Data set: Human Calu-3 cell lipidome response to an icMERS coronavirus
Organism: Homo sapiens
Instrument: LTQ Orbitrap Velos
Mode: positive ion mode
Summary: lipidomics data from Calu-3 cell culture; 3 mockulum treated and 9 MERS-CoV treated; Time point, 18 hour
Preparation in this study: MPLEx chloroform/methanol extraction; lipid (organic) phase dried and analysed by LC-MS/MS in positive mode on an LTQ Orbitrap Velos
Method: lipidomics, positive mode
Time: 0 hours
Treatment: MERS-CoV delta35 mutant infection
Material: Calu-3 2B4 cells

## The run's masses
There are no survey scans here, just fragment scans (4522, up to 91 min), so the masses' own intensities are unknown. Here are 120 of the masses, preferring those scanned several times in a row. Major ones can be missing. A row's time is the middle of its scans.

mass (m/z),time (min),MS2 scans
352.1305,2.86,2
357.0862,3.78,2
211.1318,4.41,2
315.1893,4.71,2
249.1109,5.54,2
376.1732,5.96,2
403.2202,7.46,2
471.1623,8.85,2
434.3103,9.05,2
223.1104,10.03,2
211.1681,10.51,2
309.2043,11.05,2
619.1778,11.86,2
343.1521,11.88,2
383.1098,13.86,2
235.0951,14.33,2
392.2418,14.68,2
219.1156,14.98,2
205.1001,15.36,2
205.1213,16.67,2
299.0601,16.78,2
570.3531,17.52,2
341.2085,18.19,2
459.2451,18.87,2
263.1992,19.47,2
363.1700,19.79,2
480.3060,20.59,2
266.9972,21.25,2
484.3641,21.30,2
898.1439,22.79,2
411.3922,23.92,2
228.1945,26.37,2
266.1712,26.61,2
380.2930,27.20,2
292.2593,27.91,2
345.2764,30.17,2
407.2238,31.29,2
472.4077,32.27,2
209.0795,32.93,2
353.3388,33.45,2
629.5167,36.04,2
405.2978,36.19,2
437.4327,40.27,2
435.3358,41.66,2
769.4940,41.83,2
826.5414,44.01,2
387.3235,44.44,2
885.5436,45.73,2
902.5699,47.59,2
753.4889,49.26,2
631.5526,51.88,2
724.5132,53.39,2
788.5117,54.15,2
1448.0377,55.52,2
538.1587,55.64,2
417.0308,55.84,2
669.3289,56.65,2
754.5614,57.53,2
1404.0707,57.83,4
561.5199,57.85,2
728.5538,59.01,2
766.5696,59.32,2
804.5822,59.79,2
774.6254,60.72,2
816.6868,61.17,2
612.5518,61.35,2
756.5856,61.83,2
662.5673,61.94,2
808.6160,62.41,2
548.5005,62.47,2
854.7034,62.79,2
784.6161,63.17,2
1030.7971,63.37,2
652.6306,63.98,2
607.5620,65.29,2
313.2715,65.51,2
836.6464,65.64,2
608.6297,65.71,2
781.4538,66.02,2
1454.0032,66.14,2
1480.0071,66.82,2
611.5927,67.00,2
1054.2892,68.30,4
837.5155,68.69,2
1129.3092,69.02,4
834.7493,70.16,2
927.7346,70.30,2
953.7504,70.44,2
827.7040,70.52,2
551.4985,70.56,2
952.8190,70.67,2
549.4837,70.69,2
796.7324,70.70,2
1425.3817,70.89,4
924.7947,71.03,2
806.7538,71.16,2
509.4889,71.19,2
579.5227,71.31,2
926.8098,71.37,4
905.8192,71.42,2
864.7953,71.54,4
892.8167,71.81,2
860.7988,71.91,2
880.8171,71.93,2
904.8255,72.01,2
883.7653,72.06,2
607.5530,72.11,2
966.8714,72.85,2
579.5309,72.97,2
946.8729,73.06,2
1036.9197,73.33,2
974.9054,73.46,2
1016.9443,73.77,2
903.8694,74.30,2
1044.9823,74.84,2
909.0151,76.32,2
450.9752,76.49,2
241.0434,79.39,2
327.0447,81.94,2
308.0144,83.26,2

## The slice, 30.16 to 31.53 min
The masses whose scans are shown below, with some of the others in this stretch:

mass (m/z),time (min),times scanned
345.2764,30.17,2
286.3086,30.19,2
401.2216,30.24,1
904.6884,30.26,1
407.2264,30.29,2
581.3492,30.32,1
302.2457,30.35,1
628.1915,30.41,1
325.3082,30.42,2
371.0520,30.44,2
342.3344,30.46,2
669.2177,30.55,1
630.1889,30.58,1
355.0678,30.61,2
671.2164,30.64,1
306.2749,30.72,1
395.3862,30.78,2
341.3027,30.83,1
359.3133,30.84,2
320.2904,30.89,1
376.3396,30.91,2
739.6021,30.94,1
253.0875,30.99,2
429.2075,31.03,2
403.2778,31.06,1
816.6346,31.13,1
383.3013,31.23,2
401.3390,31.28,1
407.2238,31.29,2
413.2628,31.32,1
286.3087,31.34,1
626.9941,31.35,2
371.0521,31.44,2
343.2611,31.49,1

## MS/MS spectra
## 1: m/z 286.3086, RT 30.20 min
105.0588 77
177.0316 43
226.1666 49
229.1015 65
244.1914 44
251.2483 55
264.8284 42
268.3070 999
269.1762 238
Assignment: Tentative composition C18H40NO+. Much of the strong signal is not assigned to this ion.

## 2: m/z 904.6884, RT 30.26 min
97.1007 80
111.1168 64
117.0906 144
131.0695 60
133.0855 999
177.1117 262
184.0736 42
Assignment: Tentatively CCCCCCCCCCCCCCCCCCOCCOCCOCCOCCOCCOCCOCCOCCOCCOCCOCCOCCOCCOCCO or a related isomer (C46H94O15, [M+NH4]+).
Peak assignments: 177.1117 C8H17O4+; 133.0855 C6H13O3+; 131.0695 C6H11O3+; 117.0906 C6H13O2+; 111.1168 C8H15+; 97.1007 C7H13+

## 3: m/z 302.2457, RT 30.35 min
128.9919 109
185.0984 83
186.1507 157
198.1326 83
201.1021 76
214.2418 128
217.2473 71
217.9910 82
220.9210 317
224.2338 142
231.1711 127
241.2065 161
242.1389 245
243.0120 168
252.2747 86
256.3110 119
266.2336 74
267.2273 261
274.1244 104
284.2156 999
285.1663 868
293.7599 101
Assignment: Tentative composition C20H32NO+.

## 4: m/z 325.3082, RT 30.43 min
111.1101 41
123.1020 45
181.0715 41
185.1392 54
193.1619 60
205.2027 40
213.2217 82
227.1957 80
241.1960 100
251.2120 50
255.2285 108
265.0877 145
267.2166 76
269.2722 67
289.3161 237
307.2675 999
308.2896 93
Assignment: Tentative composition C21H41O2+. A better scan would help confirm this. Much of the strong signal is not assigned to this ion.

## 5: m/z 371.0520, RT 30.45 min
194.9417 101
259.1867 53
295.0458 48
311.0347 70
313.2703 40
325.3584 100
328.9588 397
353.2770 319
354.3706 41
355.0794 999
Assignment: Likely metal adduct ion. A better scan would help confirm this.

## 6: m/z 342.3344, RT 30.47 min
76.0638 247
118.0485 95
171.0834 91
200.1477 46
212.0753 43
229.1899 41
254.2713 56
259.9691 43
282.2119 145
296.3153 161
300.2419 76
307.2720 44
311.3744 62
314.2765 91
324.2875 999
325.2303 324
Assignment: The ion is C21H44NO2+. A better scan would help confirm this. Much of the strong signal is not assigned to this ion.

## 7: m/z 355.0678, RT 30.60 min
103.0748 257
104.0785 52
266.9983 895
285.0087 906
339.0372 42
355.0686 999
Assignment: Likely siloxane background ion.

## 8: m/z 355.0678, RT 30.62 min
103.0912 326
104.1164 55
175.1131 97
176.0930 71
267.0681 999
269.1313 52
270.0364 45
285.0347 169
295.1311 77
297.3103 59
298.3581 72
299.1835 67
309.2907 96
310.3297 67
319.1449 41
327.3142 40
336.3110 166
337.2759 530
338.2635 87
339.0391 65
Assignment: Likely siloxane background ion. A better scan would help confirm this.

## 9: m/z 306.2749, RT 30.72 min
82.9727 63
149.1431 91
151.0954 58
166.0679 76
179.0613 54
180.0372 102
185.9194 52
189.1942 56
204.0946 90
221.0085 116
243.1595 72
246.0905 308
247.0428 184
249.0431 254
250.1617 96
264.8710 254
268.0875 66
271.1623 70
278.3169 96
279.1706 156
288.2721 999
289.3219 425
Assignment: Tentative composition C18H37NNaO+. This ion alone may not settle the call. Much of the strong signal is not assigned to this ion.

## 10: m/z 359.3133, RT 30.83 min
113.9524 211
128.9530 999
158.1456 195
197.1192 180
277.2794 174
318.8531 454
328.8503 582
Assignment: Tentative composition C21H43O4+. A better scan would help confirm this.

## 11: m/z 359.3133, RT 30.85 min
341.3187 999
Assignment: The ion is C21H43O4+. A better scan would help confirm this. Much of the strong signal is not assigned to this ion.

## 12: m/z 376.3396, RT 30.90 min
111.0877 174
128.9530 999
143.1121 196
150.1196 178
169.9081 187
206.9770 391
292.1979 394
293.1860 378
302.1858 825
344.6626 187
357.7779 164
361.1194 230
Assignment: Tentative composition C21H46NO4+. A better scan would help confirm this.

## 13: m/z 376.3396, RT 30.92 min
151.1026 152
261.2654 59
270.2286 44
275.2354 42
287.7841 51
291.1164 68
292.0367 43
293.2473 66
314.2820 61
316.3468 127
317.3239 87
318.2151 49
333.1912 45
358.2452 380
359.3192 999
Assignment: Tentative composition C21H46NO4+. A better scan would help confirm this. Much of the strong signal is not assigned to this ion.

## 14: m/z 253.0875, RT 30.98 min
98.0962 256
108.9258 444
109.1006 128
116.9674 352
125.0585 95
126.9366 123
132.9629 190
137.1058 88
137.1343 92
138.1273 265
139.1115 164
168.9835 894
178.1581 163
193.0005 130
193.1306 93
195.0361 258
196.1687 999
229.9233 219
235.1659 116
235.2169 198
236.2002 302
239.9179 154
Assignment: Small ions: 139.1115 C9H15O+, 109.1006 C8H13+.

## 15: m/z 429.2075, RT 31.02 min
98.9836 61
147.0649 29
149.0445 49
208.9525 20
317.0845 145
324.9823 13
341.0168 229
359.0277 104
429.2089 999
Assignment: Likely siloxane background ion.

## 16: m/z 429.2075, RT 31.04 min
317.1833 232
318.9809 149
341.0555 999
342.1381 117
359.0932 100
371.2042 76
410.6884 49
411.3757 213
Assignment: The ion is C20H38NaO4S2+. This ion alone may not settle the call.

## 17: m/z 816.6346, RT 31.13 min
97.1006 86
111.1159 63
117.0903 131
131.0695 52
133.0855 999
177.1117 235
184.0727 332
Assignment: Small ions: 133.0855 C6H13O3+, 111.1159 C8H15+, 97.1006 C7H13+.

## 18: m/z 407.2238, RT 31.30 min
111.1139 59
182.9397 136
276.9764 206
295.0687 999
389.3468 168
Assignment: The ion is C20H39O4S2+. A better scan would help confirm this. Much of the strong signal is not assigned to this ion.

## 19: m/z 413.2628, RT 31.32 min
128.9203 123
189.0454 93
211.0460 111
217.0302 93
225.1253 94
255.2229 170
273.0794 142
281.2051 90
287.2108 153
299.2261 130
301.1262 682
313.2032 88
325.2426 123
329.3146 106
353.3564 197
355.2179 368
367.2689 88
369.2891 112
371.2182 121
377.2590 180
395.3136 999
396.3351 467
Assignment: Tentative composition C24H38NaO4+. A better scan would help confirm this.

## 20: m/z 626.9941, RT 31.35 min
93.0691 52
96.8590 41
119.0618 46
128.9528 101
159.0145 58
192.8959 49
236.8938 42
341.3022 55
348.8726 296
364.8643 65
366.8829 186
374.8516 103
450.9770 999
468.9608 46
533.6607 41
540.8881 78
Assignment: Likely inorganic or metal-containing ion.

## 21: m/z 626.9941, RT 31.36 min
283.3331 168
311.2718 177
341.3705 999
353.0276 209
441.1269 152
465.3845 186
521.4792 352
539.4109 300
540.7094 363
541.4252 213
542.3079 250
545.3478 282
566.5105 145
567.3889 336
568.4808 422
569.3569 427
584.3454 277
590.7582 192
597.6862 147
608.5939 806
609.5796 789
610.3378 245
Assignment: Likely inorganic or metal-containing ion. A better scan would help confirm this.

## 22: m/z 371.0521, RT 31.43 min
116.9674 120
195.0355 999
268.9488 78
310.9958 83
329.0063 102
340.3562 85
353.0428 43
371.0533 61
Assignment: Likely metal adduct ion. A better scan would help confirm this.

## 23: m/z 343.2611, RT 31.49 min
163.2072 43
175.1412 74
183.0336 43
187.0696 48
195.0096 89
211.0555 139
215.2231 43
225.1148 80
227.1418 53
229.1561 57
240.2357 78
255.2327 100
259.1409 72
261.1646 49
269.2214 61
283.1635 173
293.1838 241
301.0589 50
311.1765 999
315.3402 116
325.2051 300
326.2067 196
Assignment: Tentative composition C23H35O2+. A better scan would help confirm this. Much of the strong signal is not assigned to this ion.

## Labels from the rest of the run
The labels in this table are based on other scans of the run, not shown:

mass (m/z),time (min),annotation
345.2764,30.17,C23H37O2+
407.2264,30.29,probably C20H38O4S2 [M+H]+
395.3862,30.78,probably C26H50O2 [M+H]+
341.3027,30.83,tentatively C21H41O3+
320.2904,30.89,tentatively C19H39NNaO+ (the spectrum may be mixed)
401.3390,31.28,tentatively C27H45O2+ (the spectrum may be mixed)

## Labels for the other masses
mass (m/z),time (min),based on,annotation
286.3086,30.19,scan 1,tentatively C18H40NO+ (the spectrum may be mixed)
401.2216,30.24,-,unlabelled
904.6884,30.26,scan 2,"tentatively CCCCCCCCCCCCCCCCCCOCCOCCOCCOCCOCCOCCOCCOCCOCCOCCOCCOCCOCCOCCO or an isomer, C46H94O15 [M+NH4]+, usually a lab contaminant"
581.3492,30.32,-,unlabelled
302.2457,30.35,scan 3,tentatively C20H32NO+
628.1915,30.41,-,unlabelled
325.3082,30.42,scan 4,tentatively C21H41O2+ (the spectrum may be mixed)
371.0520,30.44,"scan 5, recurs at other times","probably a metal adduct ion (perhaps background, or a peak's tail)"
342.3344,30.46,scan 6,probably C21H44NO2+ (the spectrum may be mixed)
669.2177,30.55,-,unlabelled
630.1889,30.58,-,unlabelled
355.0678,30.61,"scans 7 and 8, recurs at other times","probably a siloxane background ion (perhaps background, or a peak's tail)"
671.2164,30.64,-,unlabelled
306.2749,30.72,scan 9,tentatively C18H37NNaO+ (the spectrum may be mixed)
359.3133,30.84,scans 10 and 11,tentatively C21H43O4+
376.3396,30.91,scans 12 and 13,tentatively C21H46NO4+
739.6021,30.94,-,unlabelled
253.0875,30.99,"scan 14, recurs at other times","unlabelled (perhaps background, or a peak's tail)"
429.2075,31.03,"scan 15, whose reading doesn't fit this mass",unlabelled
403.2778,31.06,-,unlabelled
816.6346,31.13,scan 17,unlabelled
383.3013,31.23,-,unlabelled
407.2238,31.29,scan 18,probably C20H39O4S2+ (the spectrum may be mixed)
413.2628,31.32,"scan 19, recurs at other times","tentatively C24H38NaO4+ (perhaps background, or a peak's tail)"
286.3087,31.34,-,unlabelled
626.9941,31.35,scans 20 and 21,probably an inorganic or metal-containing ion
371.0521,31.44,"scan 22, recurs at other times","probably a metal adduct ion (perhaps background, or a peak's tail)"
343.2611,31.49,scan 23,tentatively C23H35O2+ (the spectrum may be mixed)